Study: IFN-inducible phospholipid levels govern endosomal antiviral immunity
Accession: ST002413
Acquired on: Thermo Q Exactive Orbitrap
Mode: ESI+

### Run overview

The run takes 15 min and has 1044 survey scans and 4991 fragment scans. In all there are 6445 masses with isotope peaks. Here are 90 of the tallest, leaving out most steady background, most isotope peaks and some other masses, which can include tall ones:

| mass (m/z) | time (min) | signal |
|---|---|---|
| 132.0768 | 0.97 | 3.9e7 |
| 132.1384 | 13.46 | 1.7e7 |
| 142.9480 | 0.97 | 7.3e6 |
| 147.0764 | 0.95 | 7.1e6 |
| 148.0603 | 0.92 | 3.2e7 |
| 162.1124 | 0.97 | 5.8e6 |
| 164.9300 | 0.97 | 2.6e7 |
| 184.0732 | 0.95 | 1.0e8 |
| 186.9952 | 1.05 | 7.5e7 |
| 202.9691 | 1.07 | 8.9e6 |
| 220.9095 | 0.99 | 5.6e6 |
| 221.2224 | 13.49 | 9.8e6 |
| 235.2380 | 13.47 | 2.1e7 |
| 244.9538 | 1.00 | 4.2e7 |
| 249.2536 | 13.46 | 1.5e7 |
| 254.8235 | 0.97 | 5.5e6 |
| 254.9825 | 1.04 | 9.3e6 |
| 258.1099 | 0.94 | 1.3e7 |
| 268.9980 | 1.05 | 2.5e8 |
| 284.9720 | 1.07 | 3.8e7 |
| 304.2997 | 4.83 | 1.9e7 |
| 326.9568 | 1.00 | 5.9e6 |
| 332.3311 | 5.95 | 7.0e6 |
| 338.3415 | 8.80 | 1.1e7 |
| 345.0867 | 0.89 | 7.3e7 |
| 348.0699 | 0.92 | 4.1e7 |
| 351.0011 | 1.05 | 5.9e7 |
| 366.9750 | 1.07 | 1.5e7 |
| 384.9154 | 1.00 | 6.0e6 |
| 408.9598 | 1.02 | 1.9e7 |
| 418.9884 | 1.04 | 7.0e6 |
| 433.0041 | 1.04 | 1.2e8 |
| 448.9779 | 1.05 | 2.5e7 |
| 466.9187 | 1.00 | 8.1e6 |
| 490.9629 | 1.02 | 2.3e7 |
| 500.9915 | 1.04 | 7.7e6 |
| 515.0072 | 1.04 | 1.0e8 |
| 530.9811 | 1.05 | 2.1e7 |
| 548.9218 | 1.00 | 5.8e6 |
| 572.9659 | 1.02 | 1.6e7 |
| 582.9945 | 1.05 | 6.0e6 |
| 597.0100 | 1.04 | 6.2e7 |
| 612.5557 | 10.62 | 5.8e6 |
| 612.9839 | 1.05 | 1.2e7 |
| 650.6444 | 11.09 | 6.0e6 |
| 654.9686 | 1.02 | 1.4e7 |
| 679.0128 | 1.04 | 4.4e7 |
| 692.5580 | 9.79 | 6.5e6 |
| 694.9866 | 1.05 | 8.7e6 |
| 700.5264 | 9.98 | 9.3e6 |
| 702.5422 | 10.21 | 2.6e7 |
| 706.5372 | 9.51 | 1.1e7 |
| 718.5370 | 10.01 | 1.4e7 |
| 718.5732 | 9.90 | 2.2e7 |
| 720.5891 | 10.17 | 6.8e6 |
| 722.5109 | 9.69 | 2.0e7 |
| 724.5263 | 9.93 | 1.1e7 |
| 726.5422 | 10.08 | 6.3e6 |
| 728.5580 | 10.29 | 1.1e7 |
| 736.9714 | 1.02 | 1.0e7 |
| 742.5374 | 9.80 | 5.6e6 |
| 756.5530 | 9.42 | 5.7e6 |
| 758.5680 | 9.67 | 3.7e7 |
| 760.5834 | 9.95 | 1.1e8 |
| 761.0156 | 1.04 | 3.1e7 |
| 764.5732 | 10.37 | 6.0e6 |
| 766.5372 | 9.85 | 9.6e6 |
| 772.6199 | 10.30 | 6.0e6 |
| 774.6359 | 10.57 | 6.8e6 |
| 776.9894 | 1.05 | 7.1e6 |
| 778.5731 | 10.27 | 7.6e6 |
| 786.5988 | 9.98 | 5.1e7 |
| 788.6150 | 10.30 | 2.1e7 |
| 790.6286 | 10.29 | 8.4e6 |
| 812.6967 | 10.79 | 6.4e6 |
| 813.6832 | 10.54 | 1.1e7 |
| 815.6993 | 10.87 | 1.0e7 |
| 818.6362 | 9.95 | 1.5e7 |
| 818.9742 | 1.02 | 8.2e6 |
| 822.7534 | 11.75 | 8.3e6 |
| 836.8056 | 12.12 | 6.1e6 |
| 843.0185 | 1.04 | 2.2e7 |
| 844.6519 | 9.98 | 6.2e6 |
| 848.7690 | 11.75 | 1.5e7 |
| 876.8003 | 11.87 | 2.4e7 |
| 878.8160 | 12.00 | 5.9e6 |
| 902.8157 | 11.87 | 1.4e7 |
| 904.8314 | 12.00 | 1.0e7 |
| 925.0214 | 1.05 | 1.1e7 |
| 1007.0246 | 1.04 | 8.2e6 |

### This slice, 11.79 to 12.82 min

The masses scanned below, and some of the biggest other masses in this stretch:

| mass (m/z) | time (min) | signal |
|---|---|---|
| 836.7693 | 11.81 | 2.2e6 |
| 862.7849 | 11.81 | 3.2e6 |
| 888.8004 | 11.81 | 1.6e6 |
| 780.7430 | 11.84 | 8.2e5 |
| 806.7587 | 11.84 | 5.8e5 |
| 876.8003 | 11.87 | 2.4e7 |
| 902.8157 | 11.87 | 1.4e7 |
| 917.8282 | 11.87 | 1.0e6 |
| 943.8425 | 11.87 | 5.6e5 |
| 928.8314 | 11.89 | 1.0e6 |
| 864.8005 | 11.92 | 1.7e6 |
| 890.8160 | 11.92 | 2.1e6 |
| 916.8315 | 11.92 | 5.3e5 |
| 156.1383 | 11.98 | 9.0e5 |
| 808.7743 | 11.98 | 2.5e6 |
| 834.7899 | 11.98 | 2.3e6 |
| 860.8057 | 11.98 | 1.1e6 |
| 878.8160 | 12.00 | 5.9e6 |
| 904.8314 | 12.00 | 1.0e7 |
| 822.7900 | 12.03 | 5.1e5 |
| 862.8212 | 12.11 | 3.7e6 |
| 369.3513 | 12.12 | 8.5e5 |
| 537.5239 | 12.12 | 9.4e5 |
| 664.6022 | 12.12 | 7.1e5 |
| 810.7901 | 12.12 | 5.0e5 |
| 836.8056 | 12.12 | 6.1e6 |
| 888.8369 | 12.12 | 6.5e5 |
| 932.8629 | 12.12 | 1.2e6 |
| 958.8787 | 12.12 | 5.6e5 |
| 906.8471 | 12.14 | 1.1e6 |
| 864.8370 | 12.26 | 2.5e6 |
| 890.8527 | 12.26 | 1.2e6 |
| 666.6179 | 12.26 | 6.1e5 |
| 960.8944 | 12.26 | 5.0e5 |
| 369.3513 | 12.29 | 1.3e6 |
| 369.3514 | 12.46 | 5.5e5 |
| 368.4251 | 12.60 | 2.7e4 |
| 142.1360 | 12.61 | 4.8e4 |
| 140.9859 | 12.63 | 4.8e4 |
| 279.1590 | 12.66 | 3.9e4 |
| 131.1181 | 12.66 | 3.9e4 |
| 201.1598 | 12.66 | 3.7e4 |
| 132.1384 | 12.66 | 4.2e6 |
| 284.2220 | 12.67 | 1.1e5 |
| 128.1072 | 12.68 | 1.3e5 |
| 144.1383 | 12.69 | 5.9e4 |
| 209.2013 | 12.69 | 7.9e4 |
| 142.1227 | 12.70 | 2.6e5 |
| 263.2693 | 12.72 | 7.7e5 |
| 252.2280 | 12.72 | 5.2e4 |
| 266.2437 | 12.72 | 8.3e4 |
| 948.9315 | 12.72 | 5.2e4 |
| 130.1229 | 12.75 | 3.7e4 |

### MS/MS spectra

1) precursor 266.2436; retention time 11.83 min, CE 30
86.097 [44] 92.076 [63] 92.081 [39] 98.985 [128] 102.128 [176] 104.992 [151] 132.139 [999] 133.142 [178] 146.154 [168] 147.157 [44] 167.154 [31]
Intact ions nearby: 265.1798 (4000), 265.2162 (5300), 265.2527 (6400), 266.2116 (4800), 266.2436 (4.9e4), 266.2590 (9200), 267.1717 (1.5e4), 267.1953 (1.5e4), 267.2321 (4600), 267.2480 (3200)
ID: By mass alone: 132.139 C7H18NO+, 102.128 C6H16N+.

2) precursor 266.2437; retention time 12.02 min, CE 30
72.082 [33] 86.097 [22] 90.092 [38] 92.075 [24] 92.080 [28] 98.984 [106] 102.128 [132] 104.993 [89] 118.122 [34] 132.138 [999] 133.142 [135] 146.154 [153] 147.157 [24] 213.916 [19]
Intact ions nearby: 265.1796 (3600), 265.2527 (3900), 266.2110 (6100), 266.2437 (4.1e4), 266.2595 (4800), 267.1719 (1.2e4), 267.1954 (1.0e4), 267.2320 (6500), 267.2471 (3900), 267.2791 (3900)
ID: By mass alone: 146.154 C8H20NO+, 132.138 C7H18NO+, 102.128 C6H16N+.

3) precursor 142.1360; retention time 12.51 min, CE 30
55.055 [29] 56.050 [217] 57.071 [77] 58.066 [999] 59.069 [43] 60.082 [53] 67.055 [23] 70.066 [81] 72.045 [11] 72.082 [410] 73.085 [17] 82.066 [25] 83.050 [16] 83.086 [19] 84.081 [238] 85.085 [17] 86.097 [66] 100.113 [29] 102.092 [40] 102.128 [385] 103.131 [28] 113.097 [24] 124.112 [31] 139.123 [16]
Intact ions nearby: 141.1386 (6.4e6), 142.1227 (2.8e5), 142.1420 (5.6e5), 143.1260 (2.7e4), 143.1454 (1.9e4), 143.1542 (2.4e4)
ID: By mass alone: 86.097 C5H12N+, 84.081 C5H10N+, 72.082 C4H10N+, 70.066 C4H8N+. The spectrum may be mixed.

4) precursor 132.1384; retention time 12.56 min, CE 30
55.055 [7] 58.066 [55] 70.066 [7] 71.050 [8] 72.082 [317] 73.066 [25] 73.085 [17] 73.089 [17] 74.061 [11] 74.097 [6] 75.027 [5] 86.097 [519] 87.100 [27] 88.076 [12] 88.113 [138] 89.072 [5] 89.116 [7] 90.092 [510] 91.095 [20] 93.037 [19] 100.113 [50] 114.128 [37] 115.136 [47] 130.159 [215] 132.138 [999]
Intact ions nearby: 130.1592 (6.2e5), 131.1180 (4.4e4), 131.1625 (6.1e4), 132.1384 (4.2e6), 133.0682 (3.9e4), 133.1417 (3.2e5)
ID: Ion formula C7H18NO+; adduct and structure open. Likely class: Organonitrogen compounds.

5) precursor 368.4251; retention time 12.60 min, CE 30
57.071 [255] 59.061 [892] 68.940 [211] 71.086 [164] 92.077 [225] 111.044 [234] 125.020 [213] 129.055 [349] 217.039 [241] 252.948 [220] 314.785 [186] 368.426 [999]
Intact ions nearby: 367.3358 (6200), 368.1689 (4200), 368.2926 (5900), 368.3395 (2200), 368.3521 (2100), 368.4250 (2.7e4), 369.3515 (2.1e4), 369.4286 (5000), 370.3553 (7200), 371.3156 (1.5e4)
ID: By mass alone: 129.055 C6H9O3+, 71.086 C5H11+.

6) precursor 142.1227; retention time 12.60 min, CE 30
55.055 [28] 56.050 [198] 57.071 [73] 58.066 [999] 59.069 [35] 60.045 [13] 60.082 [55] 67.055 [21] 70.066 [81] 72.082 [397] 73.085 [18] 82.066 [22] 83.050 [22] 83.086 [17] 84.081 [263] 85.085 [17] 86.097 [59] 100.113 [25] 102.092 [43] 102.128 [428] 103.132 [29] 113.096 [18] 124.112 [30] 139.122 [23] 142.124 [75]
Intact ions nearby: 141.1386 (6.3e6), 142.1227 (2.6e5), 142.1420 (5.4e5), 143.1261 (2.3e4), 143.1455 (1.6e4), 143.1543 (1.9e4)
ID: Ion C8H16NO+, likely [M+H]+ of C8H15NO; structure open. The spectrum may be mixed.

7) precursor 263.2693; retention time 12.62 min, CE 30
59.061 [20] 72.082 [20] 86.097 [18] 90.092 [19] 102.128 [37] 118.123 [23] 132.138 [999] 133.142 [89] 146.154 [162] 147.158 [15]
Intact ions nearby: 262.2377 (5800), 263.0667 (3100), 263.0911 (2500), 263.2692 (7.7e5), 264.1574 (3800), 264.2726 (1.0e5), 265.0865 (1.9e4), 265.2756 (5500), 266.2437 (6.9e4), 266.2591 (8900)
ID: Ion formula C14H35N2O2+; adduct and structure open. Another ion of the same compound would help confirm this.

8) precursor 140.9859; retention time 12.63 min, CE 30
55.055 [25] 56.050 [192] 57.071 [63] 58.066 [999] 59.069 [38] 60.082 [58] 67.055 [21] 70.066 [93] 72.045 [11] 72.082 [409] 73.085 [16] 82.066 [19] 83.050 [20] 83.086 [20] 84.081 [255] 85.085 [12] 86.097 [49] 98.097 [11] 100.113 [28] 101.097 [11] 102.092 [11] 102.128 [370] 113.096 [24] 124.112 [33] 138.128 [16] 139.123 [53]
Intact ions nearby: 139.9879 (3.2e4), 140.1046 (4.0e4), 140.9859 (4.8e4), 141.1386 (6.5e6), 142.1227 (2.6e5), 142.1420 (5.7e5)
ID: Not annotated. The spectrum may be mixed.

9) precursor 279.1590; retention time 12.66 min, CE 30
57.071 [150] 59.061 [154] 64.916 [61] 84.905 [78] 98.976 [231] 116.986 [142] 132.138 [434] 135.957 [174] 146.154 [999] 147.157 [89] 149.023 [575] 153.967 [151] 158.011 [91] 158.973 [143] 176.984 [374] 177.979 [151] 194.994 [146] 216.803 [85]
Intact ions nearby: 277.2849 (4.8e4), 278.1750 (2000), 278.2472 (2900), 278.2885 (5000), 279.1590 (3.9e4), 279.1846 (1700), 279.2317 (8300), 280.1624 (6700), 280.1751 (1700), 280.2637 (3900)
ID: Ion formula C16H23O4+; adduct and structure open. Much of the strong signal is not assigned to this ion.

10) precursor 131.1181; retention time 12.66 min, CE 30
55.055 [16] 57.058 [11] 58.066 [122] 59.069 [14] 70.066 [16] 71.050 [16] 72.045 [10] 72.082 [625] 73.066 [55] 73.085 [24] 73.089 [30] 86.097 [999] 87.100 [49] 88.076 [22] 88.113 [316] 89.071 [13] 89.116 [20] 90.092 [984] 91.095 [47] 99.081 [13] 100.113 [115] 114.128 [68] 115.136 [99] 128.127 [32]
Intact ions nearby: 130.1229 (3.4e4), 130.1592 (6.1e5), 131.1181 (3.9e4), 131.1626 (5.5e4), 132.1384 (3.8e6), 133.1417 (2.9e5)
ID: Ion formula C6H15N2O+; adduct and structure open.

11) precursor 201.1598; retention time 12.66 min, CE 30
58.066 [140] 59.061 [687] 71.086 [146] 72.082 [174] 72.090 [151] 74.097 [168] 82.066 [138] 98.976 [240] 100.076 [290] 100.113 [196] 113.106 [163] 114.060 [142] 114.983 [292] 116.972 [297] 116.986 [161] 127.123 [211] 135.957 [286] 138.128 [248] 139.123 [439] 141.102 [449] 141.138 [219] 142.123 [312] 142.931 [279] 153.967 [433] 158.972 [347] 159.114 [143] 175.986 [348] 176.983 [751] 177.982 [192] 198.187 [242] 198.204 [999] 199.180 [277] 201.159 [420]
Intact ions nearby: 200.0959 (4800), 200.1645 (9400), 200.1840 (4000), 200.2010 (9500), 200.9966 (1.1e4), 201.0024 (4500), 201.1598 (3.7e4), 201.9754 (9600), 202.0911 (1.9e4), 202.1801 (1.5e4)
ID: Losses from the precursor: C3H6 to 159.114, C2H4O2 to 141.138. By mass alone: 142.123 C8H16NO+, 100.113 C6H14N+, 100.076 C5H10NO+, 74.097 C4H12N+, 72.082 C4H10N+.

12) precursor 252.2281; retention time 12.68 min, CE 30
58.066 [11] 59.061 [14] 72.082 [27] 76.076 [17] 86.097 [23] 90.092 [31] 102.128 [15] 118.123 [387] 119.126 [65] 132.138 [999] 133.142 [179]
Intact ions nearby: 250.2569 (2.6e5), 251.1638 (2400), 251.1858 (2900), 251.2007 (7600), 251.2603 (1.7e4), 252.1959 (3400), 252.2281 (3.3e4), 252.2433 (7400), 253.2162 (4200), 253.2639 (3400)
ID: By mass alone: 132.138 C7H18NO+, 118.123 C6H16NO+.

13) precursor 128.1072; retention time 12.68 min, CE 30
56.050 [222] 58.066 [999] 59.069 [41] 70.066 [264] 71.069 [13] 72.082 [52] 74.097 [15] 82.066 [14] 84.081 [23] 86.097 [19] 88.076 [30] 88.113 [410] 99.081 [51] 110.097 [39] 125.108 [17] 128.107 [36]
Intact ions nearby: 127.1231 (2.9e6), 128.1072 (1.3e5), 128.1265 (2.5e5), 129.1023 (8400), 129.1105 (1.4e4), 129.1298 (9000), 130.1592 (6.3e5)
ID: Ion C7H14NO+, likely [M+H]+ of C7H13NO; structure open. The spectrum may be mixed.

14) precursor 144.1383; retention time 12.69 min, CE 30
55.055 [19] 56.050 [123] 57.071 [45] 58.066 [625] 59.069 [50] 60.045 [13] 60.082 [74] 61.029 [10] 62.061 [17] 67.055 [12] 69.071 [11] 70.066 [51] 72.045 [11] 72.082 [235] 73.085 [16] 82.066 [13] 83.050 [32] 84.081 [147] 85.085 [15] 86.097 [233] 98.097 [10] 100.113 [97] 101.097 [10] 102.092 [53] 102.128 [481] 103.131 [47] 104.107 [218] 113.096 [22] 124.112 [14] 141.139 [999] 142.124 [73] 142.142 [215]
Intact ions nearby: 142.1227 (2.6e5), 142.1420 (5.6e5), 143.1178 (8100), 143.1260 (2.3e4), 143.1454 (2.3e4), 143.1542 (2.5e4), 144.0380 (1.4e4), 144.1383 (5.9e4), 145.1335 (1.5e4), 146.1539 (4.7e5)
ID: Ion C8H18NO+, likely [M+H]+ of C8H17NO; structure open.

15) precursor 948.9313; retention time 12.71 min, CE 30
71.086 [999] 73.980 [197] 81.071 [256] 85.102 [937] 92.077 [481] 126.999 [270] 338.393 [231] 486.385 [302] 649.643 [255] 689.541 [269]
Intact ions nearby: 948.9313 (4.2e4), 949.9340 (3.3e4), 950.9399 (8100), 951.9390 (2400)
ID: By mass alone: 85.102 C6H13+, 81.071 C6H9+.

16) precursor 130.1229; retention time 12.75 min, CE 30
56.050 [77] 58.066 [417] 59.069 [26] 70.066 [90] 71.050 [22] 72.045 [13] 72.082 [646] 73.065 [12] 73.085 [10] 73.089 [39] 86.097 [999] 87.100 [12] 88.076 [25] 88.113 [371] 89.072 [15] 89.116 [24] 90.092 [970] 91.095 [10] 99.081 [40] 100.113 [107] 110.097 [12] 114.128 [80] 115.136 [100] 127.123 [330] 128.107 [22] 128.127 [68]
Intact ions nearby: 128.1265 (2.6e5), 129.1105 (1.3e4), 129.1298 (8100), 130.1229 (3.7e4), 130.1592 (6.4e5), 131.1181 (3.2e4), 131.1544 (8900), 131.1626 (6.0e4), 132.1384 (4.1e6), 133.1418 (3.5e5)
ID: Ion C7H16NO+, likely [M+H]+ of C7H15NO; structure open. The spectrum may be mixed.

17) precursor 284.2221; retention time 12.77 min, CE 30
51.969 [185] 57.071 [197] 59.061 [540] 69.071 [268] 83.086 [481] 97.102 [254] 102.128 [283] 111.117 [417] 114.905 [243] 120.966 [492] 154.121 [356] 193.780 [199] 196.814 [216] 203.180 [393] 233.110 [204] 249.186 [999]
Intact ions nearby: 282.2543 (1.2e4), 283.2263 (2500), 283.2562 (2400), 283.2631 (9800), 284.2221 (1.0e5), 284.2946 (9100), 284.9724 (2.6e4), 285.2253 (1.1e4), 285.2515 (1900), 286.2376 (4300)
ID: Best ion formula, uncertain: C16H30NO3+.
Candidates, with the chance of each:
- COC(=O)C1=CCC(C(C)(O)CCC=C(C)C)CC1 as [M+NH4]+ 0.13
- CCOC(=O)CNC(=O)C1(C(C)C)CCCCCC1C as [M+H]+ 0.03
- other 0.84

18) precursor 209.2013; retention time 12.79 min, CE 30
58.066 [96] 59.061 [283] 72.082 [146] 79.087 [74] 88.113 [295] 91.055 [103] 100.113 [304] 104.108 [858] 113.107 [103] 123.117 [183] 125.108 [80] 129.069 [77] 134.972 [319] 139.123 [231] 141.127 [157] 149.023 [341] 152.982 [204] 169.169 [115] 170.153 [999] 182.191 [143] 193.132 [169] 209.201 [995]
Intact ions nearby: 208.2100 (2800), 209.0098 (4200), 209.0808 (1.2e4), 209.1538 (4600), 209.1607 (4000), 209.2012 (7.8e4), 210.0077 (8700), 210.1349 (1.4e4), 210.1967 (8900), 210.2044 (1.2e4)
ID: Best ion formula, uncertain: C13H25N2+. The call may need more than this one scan. Much of the strong signal is not assigned to this ion.

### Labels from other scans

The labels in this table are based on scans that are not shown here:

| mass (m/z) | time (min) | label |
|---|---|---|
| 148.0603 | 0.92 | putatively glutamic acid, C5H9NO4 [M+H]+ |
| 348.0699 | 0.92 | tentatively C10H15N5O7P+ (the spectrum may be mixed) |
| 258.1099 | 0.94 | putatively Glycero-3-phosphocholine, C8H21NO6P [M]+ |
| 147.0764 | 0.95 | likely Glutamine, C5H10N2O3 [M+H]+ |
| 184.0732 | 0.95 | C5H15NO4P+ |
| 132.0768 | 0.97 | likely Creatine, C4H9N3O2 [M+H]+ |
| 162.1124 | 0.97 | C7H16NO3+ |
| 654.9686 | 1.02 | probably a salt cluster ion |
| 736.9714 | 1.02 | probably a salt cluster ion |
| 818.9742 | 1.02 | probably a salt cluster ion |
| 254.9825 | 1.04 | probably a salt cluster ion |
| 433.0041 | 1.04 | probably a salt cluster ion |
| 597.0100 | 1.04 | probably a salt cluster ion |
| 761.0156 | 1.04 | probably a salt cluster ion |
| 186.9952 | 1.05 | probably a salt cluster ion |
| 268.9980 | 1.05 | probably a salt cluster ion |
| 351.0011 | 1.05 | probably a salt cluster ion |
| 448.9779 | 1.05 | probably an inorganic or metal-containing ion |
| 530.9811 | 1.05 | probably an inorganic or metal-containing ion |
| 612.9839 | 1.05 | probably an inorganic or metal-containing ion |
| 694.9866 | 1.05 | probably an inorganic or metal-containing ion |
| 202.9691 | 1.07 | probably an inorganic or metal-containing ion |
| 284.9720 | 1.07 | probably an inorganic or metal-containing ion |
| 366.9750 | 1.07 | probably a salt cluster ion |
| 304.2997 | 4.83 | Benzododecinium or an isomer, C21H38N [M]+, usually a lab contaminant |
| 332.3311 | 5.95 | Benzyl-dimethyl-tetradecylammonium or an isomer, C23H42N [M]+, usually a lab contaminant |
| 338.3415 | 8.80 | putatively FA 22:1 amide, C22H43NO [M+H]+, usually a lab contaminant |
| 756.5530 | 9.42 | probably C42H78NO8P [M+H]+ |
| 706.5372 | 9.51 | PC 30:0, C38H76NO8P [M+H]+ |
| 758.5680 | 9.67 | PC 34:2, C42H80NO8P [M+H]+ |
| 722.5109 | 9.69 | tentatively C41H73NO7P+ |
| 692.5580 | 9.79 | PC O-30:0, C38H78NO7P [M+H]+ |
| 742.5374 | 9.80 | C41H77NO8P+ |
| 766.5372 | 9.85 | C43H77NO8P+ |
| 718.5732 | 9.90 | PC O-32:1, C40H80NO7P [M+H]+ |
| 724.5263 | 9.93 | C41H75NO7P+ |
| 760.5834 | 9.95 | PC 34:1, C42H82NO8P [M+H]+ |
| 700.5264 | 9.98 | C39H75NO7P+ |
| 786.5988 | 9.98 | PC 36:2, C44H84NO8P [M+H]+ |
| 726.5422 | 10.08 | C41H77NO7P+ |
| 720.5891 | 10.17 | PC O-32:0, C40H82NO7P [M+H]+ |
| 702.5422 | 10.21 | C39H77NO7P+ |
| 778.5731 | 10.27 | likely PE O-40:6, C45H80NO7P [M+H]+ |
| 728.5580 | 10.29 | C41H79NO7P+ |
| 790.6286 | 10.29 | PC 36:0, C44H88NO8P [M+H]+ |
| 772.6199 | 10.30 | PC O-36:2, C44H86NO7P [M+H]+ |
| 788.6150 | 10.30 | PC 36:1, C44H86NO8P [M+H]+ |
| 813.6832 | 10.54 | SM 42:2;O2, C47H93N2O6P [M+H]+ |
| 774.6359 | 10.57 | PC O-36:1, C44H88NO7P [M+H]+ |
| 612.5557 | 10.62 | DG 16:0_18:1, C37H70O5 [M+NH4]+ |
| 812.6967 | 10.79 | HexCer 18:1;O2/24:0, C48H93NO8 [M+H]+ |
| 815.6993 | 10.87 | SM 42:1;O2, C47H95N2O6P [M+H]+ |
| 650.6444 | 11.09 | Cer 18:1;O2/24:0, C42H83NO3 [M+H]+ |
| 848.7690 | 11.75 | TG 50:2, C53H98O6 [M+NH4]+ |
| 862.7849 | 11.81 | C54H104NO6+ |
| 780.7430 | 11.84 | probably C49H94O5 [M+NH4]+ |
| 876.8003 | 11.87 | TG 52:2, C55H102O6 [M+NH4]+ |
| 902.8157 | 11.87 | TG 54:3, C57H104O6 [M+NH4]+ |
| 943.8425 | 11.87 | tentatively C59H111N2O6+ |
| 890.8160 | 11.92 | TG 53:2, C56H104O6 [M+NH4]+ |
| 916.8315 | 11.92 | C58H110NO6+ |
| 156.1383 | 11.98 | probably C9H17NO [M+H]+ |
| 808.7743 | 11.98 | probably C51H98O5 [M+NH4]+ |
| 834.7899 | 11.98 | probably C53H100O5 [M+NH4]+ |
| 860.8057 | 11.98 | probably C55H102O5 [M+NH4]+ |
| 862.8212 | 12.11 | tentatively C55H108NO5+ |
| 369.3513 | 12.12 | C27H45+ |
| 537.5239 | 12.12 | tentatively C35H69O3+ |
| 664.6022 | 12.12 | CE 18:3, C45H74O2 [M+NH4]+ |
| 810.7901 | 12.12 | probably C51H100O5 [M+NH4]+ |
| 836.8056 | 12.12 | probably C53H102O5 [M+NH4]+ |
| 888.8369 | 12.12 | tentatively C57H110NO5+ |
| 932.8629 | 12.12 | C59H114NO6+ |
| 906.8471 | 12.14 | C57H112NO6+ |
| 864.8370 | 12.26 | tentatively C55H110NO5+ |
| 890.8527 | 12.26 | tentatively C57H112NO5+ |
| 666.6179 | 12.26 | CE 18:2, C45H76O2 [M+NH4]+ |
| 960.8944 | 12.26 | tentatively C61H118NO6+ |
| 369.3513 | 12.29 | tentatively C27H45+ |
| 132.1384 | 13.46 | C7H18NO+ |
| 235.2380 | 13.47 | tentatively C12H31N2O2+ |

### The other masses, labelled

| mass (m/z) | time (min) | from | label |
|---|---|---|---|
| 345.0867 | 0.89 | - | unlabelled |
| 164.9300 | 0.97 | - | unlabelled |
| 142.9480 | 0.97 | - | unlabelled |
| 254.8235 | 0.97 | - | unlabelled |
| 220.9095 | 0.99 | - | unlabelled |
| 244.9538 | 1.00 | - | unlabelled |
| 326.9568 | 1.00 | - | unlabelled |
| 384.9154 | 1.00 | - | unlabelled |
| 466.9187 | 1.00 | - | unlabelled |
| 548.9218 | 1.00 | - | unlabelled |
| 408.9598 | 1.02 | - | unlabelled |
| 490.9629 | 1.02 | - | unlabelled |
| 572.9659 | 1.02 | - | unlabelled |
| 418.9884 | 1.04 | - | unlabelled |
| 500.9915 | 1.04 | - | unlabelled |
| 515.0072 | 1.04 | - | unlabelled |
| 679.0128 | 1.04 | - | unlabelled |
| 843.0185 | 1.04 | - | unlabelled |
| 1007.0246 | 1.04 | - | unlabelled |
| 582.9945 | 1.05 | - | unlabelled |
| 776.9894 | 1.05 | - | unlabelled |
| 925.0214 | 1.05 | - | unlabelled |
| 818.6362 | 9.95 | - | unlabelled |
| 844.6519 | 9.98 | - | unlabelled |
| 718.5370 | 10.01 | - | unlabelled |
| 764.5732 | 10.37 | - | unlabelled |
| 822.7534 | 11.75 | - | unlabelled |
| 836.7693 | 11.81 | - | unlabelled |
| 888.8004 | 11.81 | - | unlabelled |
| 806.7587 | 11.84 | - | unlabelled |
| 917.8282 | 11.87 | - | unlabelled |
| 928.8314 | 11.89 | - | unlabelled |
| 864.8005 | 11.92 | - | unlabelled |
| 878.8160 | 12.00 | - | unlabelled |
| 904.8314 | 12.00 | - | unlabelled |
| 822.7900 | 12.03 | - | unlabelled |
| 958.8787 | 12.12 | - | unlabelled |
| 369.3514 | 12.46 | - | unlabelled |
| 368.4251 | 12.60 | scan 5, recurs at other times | unlabelled (perhaps background, or a peak's tail) |
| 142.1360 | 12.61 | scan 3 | unlabelled |
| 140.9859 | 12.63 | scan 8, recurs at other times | unlabelled (perhaps background, or a peak's tail) |
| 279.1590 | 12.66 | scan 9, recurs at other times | probably C16H23O4+ (the spectrum may be mixed) (perhaps background, or a peak's tail) |
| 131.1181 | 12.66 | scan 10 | C6H15N2O+ |
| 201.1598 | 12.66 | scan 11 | unlabelled |
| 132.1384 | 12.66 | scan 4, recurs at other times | C7H18NO+ (perhaps background, or a peak's tail) |
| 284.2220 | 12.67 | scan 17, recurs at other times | tentatively C16H30NO3+ (perhaps background, or a peak's tail) |
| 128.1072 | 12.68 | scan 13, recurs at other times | probably C7H13NO [M+H]+ (the spectrum may be mixed) (perhaps background, or a peak's tail) |
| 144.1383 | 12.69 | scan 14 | probably C8H17NO [M+H]+ |
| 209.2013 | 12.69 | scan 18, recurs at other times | tentatively C13H25N2+ (the spectrum may be mixed) (perhaps background, or a peak's tail) |
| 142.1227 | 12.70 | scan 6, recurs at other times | probably C8H15NO [M+H]+ (the spectrum may be mixed) (perhaps background, or a peak's tail) |
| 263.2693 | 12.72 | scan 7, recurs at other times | probably C14H35N2O2+ (perhaps background, or a peak's tail) |
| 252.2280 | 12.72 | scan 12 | unlabelled |
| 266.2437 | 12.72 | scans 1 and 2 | unlabelled |
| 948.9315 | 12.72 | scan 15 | unlabelled |
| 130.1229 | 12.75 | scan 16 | probably C7H15NO [M+H]+ (the spectrum may be mixed) |
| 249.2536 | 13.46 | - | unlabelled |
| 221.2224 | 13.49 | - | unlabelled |